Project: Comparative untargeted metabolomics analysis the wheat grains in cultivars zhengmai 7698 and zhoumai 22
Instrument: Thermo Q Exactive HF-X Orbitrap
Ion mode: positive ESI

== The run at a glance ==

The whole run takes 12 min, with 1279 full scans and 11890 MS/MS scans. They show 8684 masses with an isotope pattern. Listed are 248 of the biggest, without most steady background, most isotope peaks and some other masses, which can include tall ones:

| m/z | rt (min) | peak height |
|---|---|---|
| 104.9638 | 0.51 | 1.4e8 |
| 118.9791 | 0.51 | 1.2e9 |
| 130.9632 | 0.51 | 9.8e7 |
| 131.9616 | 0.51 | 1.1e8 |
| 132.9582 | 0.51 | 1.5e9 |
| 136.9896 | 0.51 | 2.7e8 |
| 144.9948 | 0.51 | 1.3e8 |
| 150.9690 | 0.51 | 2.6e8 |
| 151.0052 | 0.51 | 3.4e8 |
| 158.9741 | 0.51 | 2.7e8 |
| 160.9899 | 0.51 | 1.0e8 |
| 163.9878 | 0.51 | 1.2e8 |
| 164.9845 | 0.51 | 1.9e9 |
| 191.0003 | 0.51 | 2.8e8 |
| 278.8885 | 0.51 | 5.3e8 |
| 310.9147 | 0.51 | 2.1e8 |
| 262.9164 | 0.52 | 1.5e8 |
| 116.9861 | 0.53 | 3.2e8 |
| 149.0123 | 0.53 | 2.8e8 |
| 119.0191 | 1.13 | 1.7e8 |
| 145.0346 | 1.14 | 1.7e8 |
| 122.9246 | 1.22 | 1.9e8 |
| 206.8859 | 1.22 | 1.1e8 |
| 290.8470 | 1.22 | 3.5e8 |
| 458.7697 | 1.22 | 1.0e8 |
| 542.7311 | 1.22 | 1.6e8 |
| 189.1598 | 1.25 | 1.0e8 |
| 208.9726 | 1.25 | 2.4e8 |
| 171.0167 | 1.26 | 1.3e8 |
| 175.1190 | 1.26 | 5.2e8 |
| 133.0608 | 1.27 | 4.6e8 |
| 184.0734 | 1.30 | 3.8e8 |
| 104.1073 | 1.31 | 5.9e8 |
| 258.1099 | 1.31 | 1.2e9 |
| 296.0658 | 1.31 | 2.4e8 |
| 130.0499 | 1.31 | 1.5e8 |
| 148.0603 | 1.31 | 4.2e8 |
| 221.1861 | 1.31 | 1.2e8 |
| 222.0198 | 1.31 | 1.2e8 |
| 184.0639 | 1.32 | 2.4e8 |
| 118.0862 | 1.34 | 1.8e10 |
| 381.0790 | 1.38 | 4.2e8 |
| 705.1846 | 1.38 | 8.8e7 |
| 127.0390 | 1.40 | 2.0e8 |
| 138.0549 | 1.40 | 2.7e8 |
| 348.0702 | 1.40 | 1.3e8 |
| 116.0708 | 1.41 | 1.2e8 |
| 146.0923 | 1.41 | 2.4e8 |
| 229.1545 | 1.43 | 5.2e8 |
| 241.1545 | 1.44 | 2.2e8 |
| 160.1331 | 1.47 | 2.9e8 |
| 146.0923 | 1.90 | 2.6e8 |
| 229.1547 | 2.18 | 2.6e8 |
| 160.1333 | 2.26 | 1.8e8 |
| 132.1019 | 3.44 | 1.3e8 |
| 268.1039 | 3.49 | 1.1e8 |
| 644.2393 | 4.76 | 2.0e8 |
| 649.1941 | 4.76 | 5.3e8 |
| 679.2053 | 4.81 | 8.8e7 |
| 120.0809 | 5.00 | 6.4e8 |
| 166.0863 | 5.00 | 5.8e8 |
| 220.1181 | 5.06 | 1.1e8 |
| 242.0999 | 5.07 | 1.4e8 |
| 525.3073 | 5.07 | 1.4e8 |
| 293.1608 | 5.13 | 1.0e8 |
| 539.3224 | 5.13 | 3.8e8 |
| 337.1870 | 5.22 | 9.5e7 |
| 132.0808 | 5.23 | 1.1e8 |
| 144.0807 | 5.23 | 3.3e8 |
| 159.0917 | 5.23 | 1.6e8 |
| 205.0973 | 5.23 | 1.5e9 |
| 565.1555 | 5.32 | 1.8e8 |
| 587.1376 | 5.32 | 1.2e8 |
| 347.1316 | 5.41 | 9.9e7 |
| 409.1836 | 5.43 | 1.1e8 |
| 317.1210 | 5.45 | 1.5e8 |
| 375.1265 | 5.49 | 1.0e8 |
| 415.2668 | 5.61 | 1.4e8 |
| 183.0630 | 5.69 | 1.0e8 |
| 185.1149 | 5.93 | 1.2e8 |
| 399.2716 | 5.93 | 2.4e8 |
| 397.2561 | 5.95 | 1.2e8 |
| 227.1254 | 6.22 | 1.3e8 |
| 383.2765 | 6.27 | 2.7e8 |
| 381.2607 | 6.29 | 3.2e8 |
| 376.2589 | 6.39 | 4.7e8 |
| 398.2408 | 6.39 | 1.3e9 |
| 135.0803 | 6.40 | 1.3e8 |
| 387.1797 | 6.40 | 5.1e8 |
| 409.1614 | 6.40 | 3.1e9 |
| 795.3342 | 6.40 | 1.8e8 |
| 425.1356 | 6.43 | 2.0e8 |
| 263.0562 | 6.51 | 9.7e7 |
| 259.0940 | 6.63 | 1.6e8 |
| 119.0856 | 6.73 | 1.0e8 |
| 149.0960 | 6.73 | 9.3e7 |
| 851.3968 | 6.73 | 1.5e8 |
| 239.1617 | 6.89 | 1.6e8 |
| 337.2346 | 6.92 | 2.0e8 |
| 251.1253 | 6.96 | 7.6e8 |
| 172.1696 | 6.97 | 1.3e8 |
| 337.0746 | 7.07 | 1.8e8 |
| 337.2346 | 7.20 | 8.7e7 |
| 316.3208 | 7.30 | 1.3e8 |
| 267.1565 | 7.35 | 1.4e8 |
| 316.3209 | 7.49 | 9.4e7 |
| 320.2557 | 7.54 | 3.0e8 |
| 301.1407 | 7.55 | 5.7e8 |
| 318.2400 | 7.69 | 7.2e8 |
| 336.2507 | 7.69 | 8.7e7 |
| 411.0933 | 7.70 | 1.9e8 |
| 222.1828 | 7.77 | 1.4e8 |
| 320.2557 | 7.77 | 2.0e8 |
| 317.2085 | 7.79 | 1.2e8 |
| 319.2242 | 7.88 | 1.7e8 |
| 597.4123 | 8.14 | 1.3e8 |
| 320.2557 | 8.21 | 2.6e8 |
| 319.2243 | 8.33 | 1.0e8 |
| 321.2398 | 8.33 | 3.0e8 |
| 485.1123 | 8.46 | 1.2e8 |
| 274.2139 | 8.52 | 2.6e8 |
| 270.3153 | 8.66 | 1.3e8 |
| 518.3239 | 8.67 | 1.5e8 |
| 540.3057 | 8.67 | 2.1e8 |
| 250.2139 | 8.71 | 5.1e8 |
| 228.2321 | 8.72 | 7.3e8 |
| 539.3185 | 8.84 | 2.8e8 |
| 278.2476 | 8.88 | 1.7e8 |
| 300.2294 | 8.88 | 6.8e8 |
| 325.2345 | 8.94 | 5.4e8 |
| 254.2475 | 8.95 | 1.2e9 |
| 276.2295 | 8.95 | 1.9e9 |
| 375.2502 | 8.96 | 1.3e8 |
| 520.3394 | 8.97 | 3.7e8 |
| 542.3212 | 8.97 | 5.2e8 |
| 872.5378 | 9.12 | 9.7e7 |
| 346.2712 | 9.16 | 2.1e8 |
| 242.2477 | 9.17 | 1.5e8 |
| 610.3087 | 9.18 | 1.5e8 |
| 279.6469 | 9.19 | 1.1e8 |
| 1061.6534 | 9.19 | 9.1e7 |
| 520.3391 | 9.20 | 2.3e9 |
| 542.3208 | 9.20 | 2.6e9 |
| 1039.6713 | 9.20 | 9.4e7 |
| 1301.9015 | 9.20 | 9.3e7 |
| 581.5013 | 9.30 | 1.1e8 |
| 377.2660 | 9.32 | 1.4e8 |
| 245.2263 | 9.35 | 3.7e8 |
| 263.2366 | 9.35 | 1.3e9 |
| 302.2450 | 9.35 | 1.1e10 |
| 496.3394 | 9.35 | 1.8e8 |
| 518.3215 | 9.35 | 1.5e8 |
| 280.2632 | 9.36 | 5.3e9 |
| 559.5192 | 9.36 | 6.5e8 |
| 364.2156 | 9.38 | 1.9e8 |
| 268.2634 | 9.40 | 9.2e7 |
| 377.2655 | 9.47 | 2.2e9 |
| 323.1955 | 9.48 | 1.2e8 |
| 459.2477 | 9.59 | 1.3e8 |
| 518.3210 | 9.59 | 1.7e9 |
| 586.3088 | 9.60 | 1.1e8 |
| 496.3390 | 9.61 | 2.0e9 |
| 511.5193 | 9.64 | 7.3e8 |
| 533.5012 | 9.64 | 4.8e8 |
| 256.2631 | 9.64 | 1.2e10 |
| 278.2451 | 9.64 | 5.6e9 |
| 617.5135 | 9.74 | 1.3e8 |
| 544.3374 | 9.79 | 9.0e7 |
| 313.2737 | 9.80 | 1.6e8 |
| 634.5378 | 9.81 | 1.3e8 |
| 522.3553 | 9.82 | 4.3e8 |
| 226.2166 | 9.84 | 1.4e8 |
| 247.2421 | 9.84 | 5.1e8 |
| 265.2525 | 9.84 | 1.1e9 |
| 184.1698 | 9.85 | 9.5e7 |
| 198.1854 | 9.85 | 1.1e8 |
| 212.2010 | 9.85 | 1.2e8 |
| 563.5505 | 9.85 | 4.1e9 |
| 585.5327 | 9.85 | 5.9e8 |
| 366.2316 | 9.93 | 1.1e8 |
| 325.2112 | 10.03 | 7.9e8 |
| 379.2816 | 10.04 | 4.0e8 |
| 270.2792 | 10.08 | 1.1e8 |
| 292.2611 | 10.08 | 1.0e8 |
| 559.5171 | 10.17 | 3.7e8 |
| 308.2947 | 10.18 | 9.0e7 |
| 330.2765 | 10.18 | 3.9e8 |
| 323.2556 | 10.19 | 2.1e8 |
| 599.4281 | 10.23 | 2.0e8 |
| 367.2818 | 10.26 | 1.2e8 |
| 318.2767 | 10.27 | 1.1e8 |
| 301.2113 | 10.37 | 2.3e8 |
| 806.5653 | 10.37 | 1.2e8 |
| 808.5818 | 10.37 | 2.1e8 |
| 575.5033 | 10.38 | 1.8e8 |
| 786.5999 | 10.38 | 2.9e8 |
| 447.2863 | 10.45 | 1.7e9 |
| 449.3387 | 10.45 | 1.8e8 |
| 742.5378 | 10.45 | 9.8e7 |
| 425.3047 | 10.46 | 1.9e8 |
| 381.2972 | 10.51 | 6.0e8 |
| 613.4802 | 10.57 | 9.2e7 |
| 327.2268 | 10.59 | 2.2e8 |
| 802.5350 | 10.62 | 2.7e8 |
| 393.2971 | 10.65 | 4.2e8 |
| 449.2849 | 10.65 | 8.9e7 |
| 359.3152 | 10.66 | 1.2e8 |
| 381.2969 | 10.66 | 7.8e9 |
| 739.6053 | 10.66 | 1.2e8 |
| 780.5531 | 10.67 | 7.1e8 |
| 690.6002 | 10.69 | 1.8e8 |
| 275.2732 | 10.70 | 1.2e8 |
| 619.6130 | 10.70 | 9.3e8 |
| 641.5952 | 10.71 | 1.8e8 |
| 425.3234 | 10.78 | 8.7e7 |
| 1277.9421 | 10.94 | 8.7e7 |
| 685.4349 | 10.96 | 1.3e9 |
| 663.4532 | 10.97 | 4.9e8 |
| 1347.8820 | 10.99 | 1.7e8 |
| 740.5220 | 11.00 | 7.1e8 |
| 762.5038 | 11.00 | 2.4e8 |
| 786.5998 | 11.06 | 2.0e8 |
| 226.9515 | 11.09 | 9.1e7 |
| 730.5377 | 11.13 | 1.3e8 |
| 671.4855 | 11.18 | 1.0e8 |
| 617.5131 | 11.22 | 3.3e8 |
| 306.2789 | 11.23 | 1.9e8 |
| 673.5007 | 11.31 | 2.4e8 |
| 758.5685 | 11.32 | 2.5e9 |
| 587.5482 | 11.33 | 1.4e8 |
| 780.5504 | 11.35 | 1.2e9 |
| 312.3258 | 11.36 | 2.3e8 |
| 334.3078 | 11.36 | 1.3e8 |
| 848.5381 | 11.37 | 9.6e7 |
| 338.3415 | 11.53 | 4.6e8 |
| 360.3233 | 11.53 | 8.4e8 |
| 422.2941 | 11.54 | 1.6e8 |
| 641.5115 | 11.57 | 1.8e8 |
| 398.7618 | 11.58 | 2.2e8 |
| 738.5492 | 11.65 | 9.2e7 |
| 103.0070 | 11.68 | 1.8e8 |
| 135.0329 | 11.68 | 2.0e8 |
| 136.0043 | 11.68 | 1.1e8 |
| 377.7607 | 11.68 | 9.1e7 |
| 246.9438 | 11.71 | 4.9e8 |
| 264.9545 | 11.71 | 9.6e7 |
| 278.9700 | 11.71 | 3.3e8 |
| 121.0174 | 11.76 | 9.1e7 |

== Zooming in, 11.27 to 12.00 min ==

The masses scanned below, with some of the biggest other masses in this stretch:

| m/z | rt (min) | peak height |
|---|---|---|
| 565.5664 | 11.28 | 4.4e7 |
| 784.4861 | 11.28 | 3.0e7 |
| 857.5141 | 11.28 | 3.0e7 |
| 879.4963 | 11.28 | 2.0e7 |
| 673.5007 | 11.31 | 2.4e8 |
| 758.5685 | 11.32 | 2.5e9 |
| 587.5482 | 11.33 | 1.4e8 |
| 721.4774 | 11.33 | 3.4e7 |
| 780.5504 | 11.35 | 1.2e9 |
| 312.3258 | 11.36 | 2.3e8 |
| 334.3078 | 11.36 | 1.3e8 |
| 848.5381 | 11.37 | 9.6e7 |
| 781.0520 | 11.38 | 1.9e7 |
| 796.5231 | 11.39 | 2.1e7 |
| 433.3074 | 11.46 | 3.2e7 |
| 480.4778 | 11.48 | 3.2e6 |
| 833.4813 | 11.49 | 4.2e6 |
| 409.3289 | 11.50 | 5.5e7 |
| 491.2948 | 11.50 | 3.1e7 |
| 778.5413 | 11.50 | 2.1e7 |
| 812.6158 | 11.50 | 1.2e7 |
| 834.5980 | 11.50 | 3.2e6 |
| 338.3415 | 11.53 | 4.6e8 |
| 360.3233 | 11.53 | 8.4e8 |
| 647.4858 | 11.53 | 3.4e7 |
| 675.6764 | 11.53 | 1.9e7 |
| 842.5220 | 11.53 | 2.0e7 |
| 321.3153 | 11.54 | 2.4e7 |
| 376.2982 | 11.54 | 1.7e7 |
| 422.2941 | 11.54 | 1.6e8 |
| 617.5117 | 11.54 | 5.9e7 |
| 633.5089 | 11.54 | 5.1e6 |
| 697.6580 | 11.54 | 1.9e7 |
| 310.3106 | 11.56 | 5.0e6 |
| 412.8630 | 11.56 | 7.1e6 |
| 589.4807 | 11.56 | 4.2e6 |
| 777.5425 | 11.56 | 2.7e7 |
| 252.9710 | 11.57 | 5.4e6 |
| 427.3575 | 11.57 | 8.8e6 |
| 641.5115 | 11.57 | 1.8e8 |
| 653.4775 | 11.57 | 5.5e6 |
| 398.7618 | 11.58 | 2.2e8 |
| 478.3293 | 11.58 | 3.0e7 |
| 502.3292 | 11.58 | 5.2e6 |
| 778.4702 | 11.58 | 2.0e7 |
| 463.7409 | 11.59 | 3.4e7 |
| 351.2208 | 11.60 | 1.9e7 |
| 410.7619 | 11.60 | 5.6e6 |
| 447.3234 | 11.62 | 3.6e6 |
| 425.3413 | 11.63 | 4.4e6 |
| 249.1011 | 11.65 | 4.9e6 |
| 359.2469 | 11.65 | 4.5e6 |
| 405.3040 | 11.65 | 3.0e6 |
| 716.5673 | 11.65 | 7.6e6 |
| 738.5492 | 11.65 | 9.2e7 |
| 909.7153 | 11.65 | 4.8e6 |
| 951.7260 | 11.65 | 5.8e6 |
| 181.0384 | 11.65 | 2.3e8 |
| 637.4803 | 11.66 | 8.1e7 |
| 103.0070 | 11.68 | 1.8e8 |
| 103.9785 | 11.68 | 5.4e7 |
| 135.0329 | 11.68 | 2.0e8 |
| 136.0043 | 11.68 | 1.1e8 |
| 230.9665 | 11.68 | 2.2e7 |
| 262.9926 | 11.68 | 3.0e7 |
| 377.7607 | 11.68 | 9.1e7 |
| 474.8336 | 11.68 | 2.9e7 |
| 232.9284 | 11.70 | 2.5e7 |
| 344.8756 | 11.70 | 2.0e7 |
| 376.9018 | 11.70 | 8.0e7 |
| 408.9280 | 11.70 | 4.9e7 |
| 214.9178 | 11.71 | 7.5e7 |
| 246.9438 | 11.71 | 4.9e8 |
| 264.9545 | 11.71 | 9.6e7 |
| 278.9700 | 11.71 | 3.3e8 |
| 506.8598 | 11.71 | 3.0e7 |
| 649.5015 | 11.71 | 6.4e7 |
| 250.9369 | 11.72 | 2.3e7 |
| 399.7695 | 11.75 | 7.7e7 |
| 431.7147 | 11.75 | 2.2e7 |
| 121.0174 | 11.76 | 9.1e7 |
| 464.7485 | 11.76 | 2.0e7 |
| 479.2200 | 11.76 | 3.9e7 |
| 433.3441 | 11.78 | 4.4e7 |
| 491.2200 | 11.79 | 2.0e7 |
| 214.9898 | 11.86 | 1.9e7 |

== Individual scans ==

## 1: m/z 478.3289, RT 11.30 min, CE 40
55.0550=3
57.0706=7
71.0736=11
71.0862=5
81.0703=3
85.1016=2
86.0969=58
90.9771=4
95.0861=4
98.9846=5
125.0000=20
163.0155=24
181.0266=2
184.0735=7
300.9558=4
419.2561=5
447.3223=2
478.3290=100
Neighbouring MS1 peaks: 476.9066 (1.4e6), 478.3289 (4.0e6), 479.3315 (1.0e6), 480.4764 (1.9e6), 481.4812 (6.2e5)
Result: [M+H-H2O]+ of LPC 16:0, C24H50NO7P.
Peaks: 55.0550 C4H7+; 57.0706 C4H9+; 71.0862 C5H11+; 81.0703 C6H9+; 86.0969 C5H12N+; 95.0861 C7H11+; 98.9846 H4O4P+; 125.0000 C2H6O4P+; 163.0155 C5H8O4P+; 181.0266 C5H10O5P+; 184.0735 C5H15NO4P+; 419.2561 C21H40O6P+ (loss of C3H9N); 478.3290 precursor

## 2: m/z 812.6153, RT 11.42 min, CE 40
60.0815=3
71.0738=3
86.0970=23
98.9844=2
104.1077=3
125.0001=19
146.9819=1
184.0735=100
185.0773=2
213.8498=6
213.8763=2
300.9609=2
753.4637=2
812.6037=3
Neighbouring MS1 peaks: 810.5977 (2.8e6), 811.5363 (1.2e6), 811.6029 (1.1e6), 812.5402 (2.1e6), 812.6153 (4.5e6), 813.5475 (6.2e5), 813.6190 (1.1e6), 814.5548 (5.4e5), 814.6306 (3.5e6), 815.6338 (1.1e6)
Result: Fragments are those of a phosphatidylcholine. Mass fits PC 38:3, C46H86NO8P, as [M+H]+.
Peaks: 86.0970 C5H12N+; 125.0001 C2H6O4P+; 184.0735 C5H15NO4P+

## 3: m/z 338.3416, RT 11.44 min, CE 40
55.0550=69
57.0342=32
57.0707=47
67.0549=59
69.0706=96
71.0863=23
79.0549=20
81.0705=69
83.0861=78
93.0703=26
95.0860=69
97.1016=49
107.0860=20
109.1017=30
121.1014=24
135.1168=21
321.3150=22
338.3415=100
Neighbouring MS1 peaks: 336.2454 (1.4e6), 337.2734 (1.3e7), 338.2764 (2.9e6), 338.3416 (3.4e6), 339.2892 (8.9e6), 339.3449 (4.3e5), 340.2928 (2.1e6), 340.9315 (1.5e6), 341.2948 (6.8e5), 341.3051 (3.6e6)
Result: [M+H]+ of FA 22:1 amide, C22H43NO; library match, given at the level the spectrum supports. Compound class: fatty acid amide.
Peaks: 55.0550 C4H7+; 57.0342 C3H5O+; 57.0707 C4H9+; 67.0549 C5H7+; 69.0706 C5H9+; 71.0863 C5H11+; 81.0705 C6H9+; 83.0861 C6H11+; 93.0703 C7H9+; 95.0860 C7H11+; 97.1016 C7H13+; 107.0860 C8H11+; 109.1017 C8H13+; 121.1014 C9H13+; 135.1168 C10H15+; 338.3415 precursor

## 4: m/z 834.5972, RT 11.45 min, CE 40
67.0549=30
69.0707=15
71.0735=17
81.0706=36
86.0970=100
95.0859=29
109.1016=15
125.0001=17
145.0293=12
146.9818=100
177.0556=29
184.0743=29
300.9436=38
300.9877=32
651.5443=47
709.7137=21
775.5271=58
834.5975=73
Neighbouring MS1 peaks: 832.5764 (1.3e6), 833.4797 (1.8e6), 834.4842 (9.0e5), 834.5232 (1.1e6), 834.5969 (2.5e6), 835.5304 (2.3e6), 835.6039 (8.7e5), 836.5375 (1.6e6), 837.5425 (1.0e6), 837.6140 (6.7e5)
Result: Comes out with scan 2, and together they fit one molecule, C46H86NO8P, as [M+H]+ there and [M+Na]+ here. The ion is then C46H86NNaO8P+.
Peaks: 67.0549 C5H7+; 69.0707 C5H9+; 81.0706 C6H9+; 86.0970 C5H12N+; 95.0859 C7H11+; 109.1016 C8H13+; 145.0293 C9H5O2+; 146.9818 C2H5NaO4P+; 177.0556 C10H9O3+; 775.5271 C43H77NaO8P+ (loss of C3H9N); 834.5975 precursor

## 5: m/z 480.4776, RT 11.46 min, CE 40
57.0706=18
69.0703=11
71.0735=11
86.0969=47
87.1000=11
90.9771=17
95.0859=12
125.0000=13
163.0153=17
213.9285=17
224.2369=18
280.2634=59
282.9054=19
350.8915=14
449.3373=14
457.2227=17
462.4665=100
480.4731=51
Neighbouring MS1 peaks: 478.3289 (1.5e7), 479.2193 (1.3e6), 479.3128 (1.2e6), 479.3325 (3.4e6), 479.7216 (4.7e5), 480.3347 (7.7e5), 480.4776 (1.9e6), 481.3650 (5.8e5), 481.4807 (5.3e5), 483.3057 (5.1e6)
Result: Best ion formula, uncertain: C31H62NO2+.
Peaks: 57.0706 C4H9+; 69.0703 C5H9+; 86.0969 C5H12N+; 95.0859 C7H11+; 224.2369 C15H30N+; 280.2634 C18H34NO+; 462.4665 C31H60NO+ (loss of H2O)

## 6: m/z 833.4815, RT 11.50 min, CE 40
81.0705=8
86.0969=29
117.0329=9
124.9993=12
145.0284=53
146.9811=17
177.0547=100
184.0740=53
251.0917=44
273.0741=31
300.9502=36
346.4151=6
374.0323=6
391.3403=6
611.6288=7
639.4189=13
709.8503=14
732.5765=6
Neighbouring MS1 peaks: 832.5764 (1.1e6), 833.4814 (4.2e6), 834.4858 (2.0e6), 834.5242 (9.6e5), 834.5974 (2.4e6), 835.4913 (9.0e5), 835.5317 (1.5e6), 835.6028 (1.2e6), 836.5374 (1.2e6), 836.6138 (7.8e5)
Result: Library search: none. No formula scored well. Small ions: 86.0969 C5H12N+, 81.0705 C6H9+.

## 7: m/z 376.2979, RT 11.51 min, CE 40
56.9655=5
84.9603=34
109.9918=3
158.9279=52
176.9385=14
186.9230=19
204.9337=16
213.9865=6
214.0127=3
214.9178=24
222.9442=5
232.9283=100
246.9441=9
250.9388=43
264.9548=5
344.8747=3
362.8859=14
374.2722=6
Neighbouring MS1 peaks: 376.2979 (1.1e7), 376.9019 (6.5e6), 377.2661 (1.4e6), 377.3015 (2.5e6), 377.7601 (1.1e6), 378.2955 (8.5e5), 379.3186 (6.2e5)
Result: Comes out with scan 3, and together they fit one molecule, C22H43NO, as [M+H]+ there and [M+K]+ here. So this ion is probably C22H43KNO+.

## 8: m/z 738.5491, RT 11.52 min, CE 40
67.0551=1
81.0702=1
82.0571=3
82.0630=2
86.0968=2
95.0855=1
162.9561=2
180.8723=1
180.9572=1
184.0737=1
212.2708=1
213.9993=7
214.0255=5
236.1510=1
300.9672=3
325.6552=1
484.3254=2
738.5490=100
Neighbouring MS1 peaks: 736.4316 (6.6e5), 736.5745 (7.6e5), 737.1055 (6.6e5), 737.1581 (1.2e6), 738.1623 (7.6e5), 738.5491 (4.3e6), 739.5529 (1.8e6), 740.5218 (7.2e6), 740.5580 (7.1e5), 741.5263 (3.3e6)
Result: Best ion formula, uncertain: C40H77NNaO9+. This scan alone may not settle the call.

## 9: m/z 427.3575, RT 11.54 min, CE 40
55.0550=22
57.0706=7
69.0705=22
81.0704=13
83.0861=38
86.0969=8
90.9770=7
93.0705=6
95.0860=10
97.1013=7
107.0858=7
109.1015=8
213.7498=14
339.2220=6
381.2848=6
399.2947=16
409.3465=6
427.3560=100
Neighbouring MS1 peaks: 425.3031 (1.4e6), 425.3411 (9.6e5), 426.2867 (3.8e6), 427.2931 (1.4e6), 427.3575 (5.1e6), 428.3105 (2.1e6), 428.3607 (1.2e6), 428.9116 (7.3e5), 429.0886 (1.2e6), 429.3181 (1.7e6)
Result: Level 4: C29H47O2+.
Peaks: 55.0550 C4H7+; 57.0706 C4H9+; 69.0705 C5H9+; 81.0704 C6H9+; 83.0861 C6H11+; 93.0705 C7H9+; 95.0860 C7H11+; 97.1013 C7H13+; 107.0858 C8H11+; 109.1015 C8H13+; 409.3465 C29H45O+ (loss of H2O); 427.3560 precursor

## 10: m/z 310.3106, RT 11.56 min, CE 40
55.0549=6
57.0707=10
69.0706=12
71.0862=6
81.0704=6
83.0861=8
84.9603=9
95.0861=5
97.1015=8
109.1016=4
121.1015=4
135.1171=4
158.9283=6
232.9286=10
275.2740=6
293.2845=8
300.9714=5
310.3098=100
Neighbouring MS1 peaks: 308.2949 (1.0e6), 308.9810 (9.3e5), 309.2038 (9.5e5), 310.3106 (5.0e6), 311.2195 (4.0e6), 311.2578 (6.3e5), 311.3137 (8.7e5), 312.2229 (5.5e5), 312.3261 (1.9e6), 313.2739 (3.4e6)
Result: Ion formula C20H40NO+; adduct and structure open.
Peaks: 55.0549 C4H7+; 57.0707 C4H9+; 69.0706 C5H9+; 71.0862 C5H11+; 81.0704 C6H9+; 83.0861 C6H11+; 95.0861 C7H11+; 97.1015 C7H13+; 109.1016 C8H13+; 121.1015 C9H13+; 135.1171 C10H15+; 275.2740 C20H35+ (loss of H2O + NH3); 293.2845 C20H37O+ (loss of NH3); 310.3098 precursor

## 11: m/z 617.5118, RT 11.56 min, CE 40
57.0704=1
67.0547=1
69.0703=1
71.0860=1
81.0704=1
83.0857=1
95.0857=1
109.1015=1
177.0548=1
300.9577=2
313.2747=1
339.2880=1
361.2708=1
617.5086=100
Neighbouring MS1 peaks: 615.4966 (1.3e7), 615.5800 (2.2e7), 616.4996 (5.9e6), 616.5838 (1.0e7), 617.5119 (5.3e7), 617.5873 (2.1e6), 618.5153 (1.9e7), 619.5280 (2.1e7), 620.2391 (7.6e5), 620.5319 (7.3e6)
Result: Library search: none. No formula scored well. Small ions: 109.1015 C8H13+, 95.0857 C7H11+, 83.0857 C6H11+, 81.0704 C6H9+, 71.0860 C5H11+, 69.0703 C5H9+, 67.0547 C5H7+, 57.0704 C4H9+.

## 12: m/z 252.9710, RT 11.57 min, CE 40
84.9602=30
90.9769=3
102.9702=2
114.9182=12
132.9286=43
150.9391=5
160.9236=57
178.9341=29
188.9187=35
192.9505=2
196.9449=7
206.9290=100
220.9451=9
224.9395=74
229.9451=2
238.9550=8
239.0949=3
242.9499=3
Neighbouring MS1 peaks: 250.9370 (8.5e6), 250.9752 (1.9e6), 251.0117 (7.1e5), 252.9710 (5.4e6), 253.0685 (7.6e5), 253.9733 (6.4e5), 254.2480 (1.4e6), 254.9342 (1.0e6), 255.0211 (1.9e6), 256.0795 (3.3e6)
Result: Likely inorganic or metal-containing ion.

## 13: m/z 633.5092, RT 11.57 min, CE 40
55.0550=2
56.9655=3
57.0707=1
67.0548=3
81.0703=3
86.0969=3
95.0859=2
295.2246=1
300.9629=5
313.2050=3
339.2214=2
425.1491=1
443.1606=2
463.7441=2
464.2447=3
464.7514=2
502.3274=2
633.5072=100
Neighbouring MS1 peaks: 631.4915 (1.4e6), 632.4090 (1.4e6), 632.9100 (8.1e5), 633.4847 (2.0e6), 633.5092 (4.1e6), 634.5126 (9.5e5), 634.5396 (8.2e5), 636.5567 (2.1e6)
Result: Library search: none. No formula scored well. Small ions: 95.0859 C7H11+, 86.0969 C5H12N+, 81.0703 C6H9+, 67.0548 C5H7+, 57.0707 C4H9+, 55.0550 C4H7+. Often a marker: 86.0969 (leucine or isoleucine immonium); isomers are possible.

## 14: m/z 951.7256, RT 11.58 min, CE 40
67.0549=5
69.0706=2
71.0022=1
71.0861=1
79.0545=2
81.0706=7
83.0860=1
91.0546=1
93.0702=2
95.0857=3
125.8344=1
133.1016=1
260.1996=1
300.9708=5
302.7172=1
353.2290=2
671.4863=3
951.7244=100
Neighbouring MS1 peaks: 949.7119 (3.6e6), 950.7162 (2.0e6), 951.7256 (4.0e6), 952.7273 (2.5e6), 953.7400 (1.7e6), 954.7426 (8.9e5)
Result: Best ion formula, uncertain: C57H100NaO9+.
Peaks: 67.0549 C5H7+; 69.0706 C5H9+; 71.0861 C5H11+; 79.0545 C6H7+; 81.0706 C6H9+; 83.0860 C6H11+; 91.0546 C7H7+; 93.0702 C7H9+; 95.0857 C7H11+; 133.1016 C10H13+; 671.4863 C39H68NaO7+; 951.7244 precursor

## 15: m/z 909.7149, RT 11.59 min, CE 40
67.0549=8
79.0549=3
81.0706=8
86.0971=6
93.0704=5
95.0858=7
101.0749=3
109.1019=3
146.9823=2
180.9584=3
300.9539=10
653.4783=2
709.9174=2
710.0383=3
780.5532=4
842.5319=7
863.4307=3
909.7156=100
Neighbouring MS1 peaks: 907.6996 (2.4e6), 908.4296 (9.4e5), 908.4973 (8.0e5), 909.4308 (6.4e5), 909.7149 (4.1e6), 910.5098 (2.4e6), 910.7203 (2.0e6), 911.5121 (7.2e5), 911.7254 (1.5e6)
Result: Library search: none. No formula scored well. Small ions: 109.1019 C8H13+, 95.0858 C7H11+, 93.0704 C7H9+, 86.0971 C5H12N+, 81.0706 C6H9+, 79.0549 C6H7+, 67.0549 C5H7+. Often a marker: 86.0971 (leucine or isoleucine immonium); isomers are possible.

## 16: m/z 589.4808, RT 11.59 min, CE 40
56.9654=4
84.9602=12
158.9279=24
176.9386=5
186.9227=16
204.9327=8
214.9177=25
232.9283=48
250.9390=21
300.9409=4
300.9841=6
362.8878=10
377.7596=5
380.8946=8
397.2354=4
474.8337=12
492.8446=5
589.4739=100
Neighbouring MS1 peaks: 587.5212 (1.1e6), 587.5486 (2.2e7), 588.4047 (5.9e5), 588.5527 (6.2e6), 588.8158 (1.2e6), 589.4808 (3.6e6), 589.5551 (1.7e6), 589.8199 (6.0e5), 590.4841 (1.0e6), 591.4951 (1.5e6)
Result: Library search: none. No formula scored well.

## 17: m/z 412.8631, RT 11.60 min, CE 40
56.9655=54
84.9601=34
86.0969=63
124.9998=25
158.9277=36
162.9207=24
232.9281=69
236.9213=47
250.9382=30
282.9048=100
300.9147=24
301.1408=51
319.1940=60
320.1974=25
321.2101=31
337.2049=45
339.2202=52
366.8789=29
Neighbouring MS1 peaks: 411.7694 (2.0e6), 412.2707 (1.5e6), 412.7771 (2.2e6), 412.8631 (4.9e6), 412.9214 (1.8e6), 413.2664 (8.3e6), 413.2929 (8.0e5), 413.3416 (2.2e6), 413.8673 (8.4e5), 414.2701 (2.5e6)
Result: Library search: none. No formula scored well. Small ions: 86.0969 C5H12N+. Often a marker: 86.0969 (leucine or isoleucine immonium); isomers are possible. The spectrum may be mixed.

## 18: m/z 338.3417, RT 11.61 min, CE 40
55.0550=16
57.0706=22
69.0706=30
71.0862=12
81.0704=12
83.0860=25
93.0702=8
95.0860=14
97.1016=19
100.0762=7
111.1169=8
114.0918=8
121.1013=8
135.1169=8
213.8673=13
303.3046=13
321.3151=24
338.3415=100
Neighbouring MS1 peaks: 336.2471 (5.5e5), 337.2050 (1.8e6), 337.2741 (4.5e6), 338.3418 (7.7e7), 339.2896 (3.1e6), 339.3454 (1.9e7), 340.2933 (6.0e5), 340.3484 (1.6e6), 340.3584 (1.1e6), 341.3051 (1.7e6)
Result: Ion C22H44NO+, likely [M+H]+ of C22H43NO; structure open. Likely class: Fatty Acyls.
Peaks: 55.0550 C4H7+; 57.0706 C4H9+; 69.0706 C5H9+; 71.0862 C5H11+; 81.0704 C6H9+; 83.0860 C6H11+; 93.0702 C7H9+; 95.0860 C7H11+; 97.1016 C7H13+; 100.0762 C5H10NO+; 111.1169 C8H15+; 114.0918 C6H12NO+; 121.1013 C9H13+; 135.1169 C10H15+; 303.3046 C22H39+ (loss of H2O + NH3); 321.3151 C22H41O+ (loss of NH3); 338.3415 precursor

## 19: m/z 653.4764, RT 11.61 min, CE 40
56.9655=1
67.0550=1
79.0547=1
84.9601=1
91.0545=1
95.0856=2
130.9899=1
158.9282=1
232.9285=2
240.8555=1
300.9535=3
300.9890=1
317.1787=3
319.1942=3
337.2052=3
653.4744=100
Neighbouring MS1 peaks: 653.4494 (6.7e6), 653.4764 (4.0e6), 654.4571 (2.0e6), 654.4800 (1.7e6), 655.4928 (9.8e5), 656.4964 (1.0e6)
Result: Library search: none. No formula scored well. Small ions: 95.0856 C7H11+, 91.0545 C7H7+, 79.0547 C6H7+, 67.0550 C5H7+. Often a marker: 91.0545 (benzyl or tropylium); isomers are possible. The spectrum may be mixed.

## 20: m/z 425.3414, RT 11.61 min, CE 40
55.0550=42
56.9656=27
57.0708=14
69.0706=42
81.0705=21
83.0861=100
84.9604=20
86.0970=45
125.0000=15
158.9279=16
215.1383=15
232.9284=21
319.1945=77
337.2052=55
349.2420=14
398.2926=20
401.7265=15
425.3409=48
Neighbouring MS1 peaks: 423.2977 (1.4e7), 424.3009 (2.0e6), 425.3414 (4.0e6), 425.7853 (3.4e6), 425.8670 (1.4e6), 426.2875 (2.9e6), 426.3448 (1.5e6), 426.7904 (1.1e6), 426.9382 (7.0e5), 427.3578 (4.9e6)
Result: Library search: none. No formula scored well. Small ions: 86.0970 C5H12N+, 83.0861 C6H11+, 81.0705 C6H9+, 69.0706 C5H9+, 57.0708 C4H9+, 55.0550 C4H7+. Often a marker: 86.0970 (leucine or isoleucine immonium); isomers are possible. The spectrum may be mixed.

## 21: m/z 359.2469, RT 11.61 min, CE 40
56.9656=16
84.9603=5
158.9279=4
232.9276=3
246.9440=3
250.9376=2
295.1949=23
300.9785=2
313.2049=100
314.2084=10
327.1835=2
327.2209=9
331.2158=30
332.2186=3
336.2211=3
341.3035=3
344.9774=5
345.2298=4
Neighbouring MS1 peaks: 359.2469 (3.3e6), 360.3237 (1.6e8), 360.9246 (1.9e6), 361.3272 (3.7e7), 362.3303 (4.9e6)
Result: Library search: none. No formula scored well. Losses from the precursor: C2H4 to 331.2158, C2H6O to 313.2049.

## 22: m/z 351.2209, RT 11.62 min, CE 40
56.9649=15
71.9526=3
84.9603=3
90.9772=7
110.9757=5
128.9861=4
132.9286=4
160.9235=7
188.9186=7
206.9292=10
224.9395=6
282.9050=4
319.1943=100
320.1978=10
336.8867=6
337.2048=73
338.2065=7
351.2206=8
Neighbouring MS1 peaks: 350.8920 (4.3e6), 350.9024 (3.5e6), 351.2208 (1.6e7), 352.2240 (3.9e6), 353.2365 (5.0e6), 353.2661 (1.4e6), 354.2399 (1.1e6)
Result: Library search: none. No formula scored well.

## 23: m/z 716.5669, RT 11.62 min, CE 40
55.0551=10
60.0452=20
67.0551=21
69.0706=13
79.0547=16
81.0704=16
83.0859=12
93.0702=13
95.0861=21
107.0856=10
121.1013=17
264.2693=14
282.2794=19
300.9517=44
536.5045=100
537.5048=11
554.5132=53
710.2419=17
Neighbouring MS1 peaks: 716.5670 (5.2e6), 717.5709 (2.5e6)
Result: Ion C40H78NO9+, likely [M+H]+ of C40H77NO9; structure open. Likely class: Sphingolipids.
Peaks: 55.0551 C4H7+; 60.0452 C2H6NO+; 67.0551 C5H7+; 69.0706 C5H9+; 79.0547 C6H7+; 81.0704 C6H9+; 83.0859 C6H11+; 93.0702 C7H9+; 95.0861 C7H11+; 107.0856 C8H11+; 121.1013 C9H13+; 264.2693 C18H34N+; 282.2794 C18H36NO+; 536.5045 C34H66NO3+; 554.5132 C34H68NO4+

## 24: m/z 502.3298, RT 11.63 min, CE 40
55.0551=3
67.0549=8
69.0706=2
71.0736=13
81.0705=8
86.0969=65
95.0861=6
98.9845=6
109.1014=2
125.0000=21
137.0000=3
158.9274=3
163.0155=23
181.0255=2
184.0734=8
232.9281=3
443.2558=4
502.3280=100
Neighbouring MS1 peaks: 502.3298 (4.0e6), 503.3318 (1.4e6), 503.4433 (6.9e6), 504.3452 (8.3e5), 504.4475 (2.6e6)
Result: Ion C26H49NO6P+, likely [M+H]+ of C26H48NO6P; structure open. Likely class: Glycerophospholipids.
Peaks: 55.0551 C4H7+; 67.0549 C5H7+; 81.0705 C6H9+; 86.0969 C5H12N+; 95.0861 C7H11+; 98.9845 H4O4P+; 125.0000 C2H6O4P+; 137.0000 C3H6O4P+; 163.0155 C5H8O4P+; 184.0734 C5H15NO4P+; 443.2558 C23H40O6P+ (loss of C3H9N); 502.3280 precursor

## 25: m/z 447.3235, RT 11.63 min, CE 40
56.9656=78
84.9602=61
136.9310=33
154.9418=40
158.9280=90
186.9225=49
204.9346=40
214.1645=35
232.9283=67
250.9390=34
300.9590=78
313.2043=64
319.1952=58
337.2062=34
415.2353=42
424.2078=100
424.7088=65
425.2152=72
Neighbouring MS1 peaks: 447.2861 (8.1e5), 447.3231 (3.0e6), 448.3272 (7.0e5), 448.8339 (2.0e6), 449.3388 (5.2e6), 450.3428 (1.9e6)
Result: Best ion formula, uncertain: C29H44NaO2+. This ion alone may not settle the call. Much of the strong signal is not assigned to this ion.

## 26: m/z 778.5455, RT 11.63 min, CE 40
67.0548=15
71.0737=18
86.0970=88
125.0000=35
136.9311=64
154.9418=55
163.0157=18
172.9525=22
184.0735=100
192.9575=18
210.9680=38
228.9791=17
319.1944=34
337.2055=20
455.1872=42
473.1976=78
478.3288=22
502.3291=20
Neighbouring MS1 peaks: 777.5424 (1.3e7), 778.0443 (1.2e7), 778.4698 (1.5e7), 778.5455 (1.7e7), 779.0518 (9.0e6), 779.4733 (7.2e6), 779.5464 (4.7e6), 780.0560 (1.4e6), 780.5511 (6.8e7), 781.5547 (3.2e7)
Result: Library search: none. No formula scored well. Small ions: 86.0970 C5H12N+, 67.0548 C5H7+. The spectrum may be mixed.

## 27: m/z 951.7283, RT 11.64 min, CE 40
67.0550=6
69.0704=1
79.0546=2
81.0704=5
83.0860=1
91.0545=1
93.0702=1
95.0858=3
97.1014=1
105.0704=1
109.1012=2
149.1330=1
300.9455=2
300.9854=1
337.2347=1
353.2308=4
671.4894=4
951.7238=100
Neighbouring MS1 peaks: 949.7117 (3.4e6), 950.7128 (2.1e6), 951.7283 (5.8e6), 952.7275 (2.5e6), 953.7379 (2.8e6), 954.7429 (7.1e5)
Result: Best ion formula, uncertain: C57H100NaO9+.
Peaks: 67.0550 C5H7+; 69.0704 C5H9+; 79.0546 C6H7+; 81.0704 C6H9+; 83.0860 C6H11+; 91.0545 C7H7+; 93.0702 C7H9+; 95.0858 C7H11+; 97.1014 C7H13+; 105.0704 C8H9+; 109.1012 C8H13+; 149.1330 C11H17+; 337.2347 C18H34NaO4+; 353.2308 C18H34NaO5+; 951.7238 precursor

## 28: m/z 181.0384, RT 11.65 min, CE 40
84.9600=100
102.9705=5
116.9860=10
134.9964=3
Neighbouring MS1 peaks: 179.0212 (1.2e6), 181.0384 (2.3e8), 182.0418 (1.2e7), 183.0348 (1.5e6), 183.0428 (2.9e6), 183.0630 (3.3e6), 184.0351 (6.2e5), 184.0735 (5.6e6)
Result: Likely inorganic or metal-containing ion.

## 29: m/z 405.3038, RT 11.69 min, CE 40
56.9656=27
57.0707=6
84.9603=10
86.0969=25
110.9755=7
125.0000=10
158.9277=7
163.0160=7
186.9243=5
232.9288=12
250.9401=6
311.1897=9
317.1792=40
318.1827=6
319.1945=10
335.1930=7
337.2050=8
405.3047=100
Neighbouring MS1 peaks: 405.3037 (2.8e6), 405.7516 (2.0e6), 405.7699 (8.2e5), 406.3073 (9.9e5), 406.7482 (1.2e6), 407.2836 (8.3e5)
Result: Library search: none. No formula scored well. Small ions: 86.0969 C5H12N+, 57.0707 C4H9+. The spectrum may be mixed.

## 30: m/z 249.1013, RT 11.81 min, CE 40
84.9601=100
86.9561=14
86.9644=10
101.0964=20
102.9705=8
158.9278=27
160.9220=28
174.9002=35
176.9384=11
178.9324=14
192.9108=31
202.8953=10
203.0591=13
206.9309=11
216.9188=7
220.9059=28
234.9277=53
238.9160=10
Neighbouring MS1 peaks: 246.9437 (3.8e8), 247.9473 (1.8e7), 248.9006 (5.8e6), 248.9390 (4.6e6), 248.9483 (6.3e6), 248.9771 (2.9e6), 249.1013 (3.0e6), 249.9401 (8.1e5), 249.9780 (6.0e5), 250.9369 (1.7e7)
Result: Likely inorganic or metal-containing ion. The spectrum may be mixed.

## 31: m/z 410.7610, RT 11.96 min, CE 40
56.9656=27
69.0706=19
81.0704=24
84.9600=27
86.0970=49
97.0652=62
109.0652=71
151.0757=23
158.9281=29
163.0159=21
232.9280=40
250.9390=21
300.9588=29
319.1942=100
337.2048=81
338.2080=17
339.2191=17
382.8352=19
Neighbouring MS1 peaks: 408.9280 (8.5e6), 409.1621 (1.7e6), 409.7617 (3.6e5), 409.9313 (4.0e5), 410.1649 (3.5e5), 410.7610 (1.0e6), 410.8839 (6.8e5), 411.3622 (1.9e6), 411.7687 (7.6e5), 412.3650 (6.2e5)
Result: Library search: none. No formula scored well. Small ions: 109.0652 C7H9O+, 97.0652 C6H9O+, 86.0970 C5H12N+, 81.0704 C6H9+, 69.0706 C5H9+. Often a marker: 86.0970 (leucine or isoleucine immonium); isomers are possible. The spectrum may be mixed.

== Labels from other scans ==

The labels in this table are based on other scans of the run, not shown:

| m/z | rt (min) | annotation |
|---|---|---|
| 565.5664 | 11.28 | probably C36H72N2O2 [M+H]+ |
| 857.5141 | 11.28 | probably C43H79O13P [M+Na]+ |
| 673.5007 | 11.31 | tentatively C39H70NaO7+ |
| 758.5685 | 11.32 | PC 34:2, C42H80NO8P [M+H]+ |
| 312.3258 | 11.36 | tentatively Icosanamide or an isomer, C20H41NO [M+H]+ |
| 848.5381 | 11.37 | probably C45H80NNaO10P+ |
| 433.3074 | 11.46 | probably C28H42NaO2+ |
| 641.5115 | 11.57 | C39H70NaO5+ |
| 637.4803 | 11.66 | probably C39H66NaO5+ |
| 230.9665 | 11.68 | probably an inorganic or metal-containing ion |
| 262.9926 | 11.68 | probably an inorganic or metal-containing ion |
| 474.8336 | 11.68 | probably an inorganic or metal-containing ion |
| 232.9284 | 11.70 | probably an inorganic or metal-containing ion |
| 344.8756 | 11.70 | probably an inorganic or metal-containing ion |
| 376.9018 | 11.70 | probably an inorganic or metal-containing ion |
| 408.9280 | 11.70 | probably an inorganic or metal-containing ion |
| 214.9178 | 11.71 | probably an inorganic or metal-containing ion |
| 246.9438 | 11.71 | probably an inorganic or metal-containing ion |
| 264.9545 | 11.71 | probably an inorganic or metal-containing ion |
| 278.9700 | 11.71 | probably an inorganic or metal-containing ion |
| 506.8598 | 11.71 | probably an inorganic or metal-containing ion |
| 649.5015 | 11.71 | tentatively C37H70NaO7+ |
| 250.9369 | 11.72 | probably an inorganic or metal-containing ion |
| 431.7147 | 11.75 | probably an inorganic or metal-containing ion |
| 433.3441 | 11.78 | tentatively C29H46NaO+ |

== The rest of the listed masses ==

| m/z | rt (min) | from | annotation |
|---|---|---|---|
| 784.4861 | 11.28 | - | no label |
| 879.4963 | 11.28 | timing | probably [M+2Na-H]+ of the molecule that gives 857.5141 (C43H79O13P) |
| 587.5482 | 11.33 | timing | probably [M+Na]+ of the molecule that gives 565.5664 (C36H72N2O2) |
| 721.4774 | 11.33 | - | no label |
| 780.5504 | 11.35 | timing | probably [M+Na]+ of the molecule that gives 758.5685 (PC 34:2) |
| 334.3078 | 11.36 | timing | probably [M+Na]+ of the molecule that gives 312.3258 (tentatively Icosanamide or an isomer) |
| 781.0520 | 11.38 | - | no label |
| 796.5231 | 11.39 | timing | probably [M+K]+ of the molecule that gives 758.5685 (PC 34:2) |
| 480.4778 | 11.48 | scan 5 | tentatively C31H62NO2+ |
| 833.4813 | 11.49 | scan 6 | no label |
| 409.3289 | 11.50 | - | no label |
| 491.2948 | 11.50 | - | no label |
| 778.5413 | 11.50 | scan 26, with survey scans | probably an isotope peak of 777.5425 |
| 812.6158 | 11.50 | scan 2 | PC 38:3, C46H86NO8P [M+H]+ |
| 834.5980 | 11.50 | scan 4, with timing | probably [M+Na]+ of the molecule that gives 812.6158 (PC 38:3) |
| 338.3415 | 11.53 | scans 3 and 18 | putatively FA 22:1 amide, C22H43NO [M+H]+, usually a lab contaminant |
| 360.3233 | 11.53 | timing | probably [M+Na]+ of the molecule that gives 338.3415 (putatively FA 22:1 amide), usually a lab contaminant |
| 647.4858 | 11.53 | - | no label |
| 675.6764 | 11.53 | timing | probably [2M+H]+ of the molecule that gives 338.3415 (putatively FA 22:1 amide), usually a lab contaminant |
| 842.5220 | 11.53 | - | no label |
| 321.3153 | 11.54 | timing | probably [M+H-NH3]+ of the molecule that gives 338.3415 (putatively FA 22:1 amide), usually a lab contaminant |
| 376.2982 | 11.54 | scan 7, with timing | probably [M+K]+ of the molecule that gives 338.3415 (putatively FA 22:1 amide), usually a lab contaminant |
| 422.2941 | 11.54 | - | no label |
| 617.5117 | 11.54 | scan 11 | no label |
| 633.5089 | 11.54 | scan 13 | no label |
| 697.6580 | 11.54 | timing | probably [2M+Na]+ of the molecule that gives 338.3415 (putatively FA 22:1 amide), usually a lab contaminant |
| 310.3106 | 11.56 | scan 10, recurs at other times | C20H40NO+ (perhaps background, or a peak's tail) |
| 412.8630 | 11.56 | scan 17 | no label |
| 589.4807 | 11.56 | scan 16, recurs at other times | no label (perhaps background, or a peak's tail) |
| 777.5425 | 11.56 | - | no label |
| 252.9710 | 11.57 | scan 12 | probably an inorganic or metal-containing ion |
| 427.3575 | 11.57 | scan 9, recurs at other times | C29H47O2+ (perhaps background, or a peak's tail) |
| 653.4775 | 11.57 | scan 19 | no label |
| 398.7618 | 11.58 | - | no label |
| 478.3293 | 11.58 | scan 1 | LPC 16:0, C24H50NO7P [M+H-H2O]+ |
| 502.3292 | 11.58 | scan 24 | probably C26H48NO6P [M+H]+ |
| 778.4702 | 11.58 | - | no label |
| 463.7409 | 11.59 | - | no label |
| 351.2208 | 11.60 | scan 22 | no label |
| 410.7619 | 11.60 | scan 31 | no label |
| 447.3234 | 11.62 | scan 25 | tentatively C29H44NaO2+ (the spectrum may be mixed) |
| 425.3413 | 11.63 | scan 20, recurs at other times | no label (perhaps background, or a peak's tail) |
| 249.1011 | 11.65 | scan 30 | probably an inorganic or metal-containing ion |
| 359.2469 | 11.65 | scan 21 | no label |
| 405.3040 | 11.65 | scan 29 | no label |
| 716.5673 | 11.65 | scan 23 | probably C40H77NO9 [M+H]+ |
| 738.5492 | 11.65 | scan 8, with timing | probably [M+Na]+ of the molecule that gives 716.5673 (C40H77NO9) |
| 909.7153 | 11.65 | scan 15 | no label |
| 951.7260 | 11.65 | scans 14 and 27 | tentatively C57H100NaO9+ |
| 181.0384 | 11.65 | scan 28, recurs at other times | probably an inorganic or metal-containing ion (perhaps background, or a peak's tail) |
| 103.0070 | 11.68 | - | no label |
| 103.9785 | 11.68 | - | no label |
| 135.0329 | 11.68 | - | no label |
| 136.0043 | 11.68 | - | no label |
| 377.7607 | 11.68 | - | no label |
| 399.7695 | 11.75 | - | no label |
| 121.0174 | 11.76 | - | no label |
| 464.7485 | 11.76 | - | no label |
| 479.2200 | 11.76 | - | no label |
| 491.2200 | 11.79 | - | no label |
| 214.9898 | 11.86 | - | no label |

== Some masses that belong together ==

- At 11.28 min, 2 masses probably come from one molecule, C36H72N2O2: 565.5664 [M+H]+ and 587.5482 [M+Na]+.
- At 11.28 min, 2 masses probably come from one molecule, C43H79O13P: 857.5141 [M+Na]+ and 879.4963 [M+2Na-H]+.
- At 11.32 min, 3 masses probably come from one molecule, PC 34:2 (C42H80NO8P): 758.5685 [M+H]+, 780.5504 [M+Na]+ and 796.5231 [M+K]+.
- At 11.36 min, 2 masses probably come from one molecule, tentatively Icosanamide or an isomer (C20H41NO): 312.3258 [M+H]+ and 334.3078 [M+Na]+.
- At 11.50 min, 2 masses probably come from one molecule, PC 38:3 (C46H86NO8P): 812.6158 [M+H]+ and 834.5980 [M+Na]+.
- At 11.53 min, 6 masses probably come from one molecule, putatively FA 22:1 amide (C22H43NO), usually a lab contaminant: 338.3415 [M+H]+, 360.3233 [M+Na]+, 376.2982 [M+K]+, 675.6764 [2M+H]+, 697.6580 [2M+Na]+ and 321.3153 [M+H-NH3]+.
- At 11.65 min, 2 masses probably come from one molecule, C40H77NO9: 716.5673 [M+H]+ and 738.5492 [M+Na]+.